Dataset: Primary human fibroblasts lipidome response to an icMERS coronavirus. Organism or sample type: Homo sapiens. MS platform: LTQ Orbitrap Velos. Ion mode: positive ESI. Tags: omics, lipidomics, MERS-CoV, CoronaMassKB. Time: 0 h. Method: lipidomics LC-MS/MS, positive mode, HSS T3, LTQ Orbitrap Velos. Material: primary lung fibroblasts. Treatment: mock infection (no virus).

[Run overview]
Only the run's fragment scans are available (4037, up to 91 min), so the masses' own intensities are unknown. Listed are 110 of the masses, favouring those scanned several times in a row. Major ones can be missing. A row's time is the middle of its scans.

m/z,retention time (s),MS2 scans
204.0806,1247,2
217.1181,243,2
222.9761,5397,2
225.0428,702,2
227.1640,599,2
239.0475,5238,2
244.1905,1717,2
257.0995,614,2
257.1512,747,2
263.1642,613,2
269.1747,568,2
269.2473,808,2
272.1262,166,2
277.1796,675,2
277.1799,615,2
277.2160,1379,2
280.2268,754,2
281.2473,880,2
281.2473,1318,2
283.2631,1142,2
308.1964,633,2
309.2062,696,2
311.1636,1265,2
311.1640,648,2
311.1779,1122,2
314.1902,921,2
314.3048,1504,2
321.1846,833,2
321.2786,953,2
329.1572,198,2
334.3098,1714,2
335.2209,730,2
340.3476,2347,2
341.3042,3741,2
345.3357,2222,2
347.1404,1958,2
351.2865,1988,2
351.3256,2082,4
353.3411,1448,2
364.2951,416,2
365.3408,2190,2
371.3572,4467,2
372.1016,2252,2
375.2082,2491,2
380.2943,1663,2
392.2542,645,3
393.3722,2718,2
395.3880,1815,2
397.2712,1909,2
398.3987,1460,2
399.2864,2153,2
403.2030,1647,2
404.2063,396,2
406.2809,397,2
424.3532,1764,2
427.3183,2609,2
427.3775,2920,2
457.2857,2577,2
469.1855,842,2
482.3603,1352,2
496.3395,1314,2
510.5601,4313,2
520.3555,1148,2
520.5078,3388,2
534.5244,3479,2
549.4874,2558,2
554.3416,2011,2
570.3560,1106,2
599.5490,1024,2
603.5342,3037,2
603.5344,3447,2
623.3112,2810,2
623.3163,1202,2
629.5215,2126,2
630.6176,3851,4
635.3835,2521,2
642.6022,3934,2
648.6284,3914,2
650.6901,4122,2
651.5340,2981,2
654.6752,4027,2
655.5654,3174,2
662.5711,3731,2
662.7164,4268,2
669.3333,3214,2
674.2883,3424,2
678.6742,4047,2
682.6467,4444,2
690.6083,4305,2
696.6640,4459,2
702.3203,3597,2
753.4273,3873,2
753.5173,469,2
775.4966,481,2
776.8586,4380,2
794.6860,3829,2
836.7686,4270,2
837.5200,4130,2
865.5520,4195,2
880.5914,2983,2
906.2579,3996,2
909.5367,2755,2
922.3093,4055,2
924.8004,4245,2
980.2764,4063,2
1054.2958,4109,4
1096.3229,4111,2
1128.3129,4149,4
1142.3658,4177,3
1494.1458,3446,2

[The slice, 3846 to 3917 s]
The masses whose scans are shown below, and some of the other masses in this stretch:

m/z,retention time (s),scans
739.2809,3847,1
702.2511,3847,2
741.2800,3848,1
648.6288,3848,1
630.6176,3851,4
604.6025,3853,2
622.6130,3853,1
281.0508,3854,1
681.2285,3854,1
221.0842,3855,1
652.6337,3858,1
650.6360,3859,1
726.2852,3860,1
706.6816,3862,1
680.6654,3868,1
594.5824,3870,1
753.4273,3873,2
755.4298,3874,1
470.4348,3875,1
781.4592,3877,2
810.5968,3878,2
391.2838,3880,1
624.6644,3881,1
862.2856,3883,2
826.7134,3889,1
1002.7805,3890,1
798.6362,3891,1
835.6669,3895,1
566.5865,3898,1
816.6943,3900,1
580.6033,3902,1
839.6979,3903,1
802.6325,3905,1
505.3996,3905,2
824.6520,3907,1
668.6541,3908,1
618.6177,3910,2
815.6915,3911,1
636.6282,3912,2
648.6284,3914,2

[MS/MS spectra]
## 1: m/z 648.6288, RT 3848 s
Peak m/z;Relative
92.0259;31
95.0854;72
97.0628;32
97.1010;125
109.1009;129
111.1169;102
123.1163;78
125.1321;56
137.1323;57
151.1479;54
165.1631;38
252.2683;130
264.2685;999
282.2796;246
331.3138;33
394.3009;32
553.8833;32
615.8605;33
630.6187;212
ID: Cer 18:1;O2/24:1, C42H81NO3, [M+H]+; ceramide by its class-specific fragments.
Peak formulas, by exact mass: 95.0854: C7H11+ | 97.1010: C7H13+ | 109.1009: C8H13+ | 111.1169: C8H15+ | 123.1163: C9H15+ | 125.1321: C9H17+ | 137.1323: C10H17+ | 151.1479: C11H19+ | 252.2683: C17H34N+ | 264.2685: C18H34N+ | 282.2796: C18H36NO+ | 630.6187: C42H80NO2+

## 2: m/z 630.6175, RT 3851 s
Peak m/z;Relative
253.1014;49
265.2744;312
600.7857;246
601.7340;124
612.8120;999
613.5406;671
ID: Appears at about the same time as scan 1, and the two masses fit one molecule, C42H81NO3, as [M+H]+ there and [M+H-H2O]+ here. The ion is then C42H80NO2+.

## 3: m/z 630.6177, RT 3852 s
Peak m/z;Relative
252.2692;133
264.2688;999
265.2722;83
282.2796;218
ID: Appears at about the same time as scan 1, and together they fit one molecule, C42H81NO3, as [M+H]+ there and [M+H-H2O]+ here. That would make the ion C42H80NO2+.
Peak formulas, by exact mass: 252.2692: C17H34N+ | 264.2688: C18H34N+ | 282.2796: C18H36NO+

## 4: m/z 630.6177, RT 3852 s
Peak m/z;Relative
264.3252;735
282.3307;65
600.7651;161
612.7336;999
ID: Elutes with scan 1, and together they fit one molecule, C42H81NO3, as [M+H]+ there and [M+H-H2O]+ here. Going by this scan only: Likely inorganic or metal-containing ion. (p = 0.80)

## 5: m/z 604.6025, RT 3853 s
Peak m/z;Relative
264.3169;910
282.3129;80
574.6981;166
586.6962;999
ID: Ion formula C40H78NO2+; adduct and structure open. A better scan would help confirm this. Much of the strong signal is not assigned to this ion.

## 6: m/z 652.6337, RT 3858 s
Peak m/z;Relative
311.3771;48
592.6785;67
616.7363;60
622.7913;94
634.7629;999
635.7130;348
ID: Likely inorganic or metal-containing ion. (p = 0.65)

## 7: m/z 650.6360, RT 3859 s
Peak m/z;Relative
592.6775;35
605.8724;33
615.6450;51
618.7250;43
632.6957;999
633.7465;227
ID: Likely inorganic or metal-containing ion. (p = 0.65)

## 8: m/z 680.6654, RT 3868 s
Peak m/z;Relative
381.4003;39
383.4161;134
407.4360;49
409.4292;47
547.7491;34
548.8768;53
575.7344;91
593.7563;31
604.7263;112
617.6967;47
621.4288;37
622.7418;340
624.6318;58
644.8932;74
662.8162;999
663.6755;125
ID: Likely inorganic or metal-containing ion. (p = 0.65)

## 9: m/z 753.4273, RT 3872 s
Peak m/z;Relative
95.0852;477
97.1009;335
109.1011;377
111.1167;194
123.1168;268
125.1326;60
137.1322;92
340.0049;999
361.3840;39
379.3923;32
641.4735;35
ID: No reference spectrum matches. No formula scored well. By mass alone: 137.1322 C10H17+, 125.1326 C9H17+, 123.1168 C9H15+, 111.1167 C8H15+, 109.1011 C8H13+, 97.1009 C7H13+, 95.0852 C7H11+.

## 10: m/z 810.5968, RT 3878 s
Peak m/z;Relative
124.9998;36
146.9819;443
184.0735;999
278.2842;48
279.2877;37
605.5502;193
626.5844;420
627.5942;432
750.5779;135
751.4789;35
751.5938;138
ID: Likely formula C46H84NO8P ([M+H]+, ion C46H85NO8P+). (p = 0.97).
Peak formulas, by exact mass: 184.0735: C5H15NO4P+ | 278.2842: C19H36N+ | 605.5502: C39H73O4+ | 750.5779: C44H81NO6P+

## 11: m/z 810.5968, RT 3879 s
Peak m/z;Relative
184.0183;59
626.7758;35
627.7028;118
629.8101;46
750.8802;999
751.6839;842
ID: Ion formula C46H85NO8P+; adduct and structure open. A better scan would help confirm this. Much of the strong signal is not assigned to this ion.

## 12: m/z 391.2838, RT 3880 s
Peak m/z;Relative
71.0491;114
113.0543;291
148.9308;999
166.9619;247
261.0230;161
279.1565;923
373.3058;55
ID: Likely formula C24H38O4 ([M+H]+, ion C24H39O4+). Much of the strong signal is not assigned to this ion.

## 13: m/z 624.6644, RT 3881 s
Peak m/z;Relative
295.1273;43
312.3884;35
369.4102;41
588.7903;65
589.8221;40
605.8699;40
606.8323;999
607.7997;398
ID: Likely inorganic or metal-containing ion. A better scan would help confirm this. (p = 0.78)

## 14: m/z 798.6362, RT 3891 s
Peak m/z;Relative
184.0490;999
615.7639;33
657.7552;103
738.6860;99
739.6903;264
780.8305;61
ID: A weak lead: PC 38:1, C46H90NO8P, [M+H-H2O]+. (p = 0.51)

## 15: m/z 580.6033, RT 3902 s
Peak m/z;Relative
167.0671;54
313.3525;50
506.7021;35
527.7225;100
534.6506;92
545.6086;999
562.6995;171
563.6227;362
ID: Best ion formula, uncertain: C38H78NO2+. A better scan would help confirm this. Much of the strong signal is not assigned to this ion.

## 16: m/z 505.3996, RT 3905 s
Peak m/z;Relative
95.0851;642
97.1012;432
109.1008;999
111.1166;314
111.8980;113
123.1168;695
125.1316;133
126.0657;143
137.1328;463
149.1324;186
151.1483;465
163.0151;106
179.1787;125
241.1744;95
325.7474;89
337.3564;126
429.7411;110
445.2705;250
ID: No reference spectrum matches. Formula candidates: C30H53N2O4+ 0.87. The first would be C30H52N2O4 as [M+H]+. If C30H53N2O4+: fragment formulas: 337.3564 C22H45N2+, 179.1787 C13H23+, 151.1483 C11H19+, 149.1324 C11H17+, 137.1328 C10H17+, 125.1316 C9H17+, 123.1168 C9H15+, 111.1166 C8H15+, 109.1008 C8H13+, 97.1012 C7H13+, 95.0851 C7H11+.

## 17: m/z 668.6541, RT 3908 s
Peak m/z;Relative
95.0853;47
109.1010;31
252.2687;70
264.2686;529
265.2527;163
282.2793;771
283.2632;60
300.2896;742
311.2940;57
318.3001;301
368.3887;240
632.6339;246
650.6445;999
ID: Probably Cer 42:0;O3, C42H85NO4, as [M+H]+. (p = 0.72).
Peak formulas, by exact mass: 95.0853: C7H11+ | 252.2687: C17H34N+ | 264.2686: C18H34N+ | 265.2527: C18H33O+ | 282.2793: C18H36NO+ | 283.2632: C18H35O2+ | 300.2896: C18H38NO2+ | 311.2940: C20H39O2+ | 318.3001: C18H40NO3+ | 368.3887: C24H50NO+ | 632.6339: C42H82NO2+ | 650.6445: C42H84NO3+

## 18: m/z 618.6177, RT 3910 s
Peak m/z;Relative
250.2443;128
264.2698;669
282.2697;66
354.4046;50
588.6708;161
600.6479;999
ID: [M+H-H2O]+ of Cer 18:1;O2/23:0, C41H81NO3 (rule-based lipid annotation). Double-bond positions are not determined.

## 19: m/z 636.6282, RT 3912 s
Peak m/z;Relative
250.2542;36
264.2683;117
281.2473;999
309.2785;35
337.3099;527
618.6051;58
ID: Elutes with scan 18, and together they fit one molecule, C41H81NO3, as [M+H-H2O]+ there and [M+H]+ here. Probably Cer 41:1;O2, C41H81NO3, as [M+H]+. (p = 0.85).
Peak formulas, by exact mass: 264.2683: C18H34N+ | 281.2473: C18H33O2+ | 337.3099: C22H41O2+

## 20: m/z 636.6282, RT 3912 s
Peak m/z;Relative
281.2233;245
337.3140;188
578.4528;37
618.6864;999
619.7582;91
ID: Appears at about the same time as scan 18, and together they fit one molecule, C41H81NO3, as [M+H-H2O]+ there and [M+H]+ here. That would make the ion C41H82NO3+.

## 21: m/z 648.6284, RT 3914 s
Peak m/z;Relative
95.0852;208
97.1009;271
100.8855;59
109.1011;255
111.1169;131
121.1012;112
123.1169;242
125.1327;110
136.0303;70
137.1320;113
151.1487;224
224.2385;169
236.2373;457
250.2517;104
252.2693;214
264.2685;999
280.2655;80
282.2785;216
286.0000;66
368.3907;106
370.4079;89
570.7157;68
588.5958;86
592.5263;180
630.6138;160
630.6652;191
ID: [M+H]+ of Cer 42:2;O2, C42H81NO3 (rule-based lipid annotation).
Peak formulas, by exact mass: 95.0852: C7H11+ | 97.1009: C7H13+ | 109.1011: C8H13+ | 111.1169: C8H15+ | 121.1012: C9H13+ | 123.1169: C9H15+ | 125.1327: C9H17+ | 137.1320: C10H17+ | 151.1487: C11H19+ | 236.2373: C16H30N+ | 250.2517: C17H32N+ | 252.2693: C17H34N+ | 264.2685: C18H34N+ | 282.2785: C18H36NO+

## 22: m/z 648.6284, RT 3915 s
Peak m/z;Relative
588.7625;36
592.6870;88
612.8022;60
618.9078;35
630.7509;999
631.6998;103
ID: Ion formula C42H82NO3+; adduct and structure open. A better scan would help confirm this.

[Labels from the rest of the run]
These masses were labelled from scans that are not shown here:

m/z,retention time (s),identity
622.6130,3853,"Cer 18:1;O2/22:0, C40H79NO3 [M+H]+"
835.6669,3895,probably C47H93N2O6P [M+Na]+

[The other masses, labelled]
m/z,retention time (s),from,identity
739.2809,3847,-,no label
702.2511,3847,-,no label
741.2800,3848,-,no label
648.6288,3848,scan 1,"Cer 18:1;O2/24:1, C42H81NO3 [M+H]+"
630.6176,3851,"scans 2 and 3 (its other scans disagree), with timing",probably [M+H-H2O]+ of the molecule that gives 648.6288 (Cer 18:1;O2/24:1)
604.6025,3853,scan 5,probably C40H78NO2+ (the spectrum may be mixed)
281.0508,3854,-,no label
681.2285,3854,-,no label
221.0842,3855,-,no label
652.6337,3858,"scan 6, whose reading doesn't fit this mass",no label
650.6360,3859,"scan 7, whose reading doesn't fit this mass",no label
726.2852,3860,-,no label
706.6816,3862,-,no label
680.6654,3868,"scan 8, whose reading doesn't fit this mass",no label
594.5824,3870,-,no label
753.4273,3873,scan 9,no label
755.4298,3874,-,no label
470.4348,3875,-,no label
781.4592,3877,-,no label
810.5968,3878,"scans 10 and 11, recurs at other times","probably C46H84NO8P [M+H]+ (perhaps background, or a peak's tail)"
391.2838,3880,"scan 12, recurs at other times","probably C24H38O4 [M+H]+ (the spectrum may be mixed) (perhaps background, or a peak's tail)"
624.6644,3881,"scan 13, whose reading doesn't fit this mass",no label
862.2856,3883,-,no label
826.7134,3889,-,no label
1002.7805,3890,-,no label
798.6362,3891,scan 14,"tentatively PC 38:1, C46H90NO8P [M+H-H2O]+"
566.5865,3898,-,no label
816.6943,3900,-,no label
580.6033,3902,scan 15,tentatively C38H78NO2+ (the spectrum may be mixed)
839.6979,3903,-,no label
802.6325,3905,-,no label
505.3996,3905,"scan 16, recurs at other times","no label (perhaps background, or a peak's tail)"
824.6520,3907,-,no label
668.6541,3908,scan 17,"likely Cer 42:0;O3, C42H85NO4 [M+H]+"
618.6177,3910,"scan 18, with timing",probably [M+H-H2O]+ of the molecule that gives 636.6282 (likely Cer 41:1;O2)
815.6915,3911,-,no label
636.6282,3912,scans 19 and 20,"likely Cer 41:1;O2, C41H81NO3 [M+H]+"
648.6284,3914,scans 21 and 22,"Cer 42:2;O2, C42H81NO3 [M+H]+"

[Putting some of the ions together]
- At 3848 s, 2 masses probably come from one molecule, Cer 18:1;O2/24:1 (C42H81NO3): 648.6288 [M+H]+ and 630.6176 [M+H-H2O]+.
- At 3912 s, 2 masses probably come from one molecule, likely Cer 41:1;O2 (C41H81NO3): 636.6282 [M+H]+ and 618.6177 [M+H-H2O]+.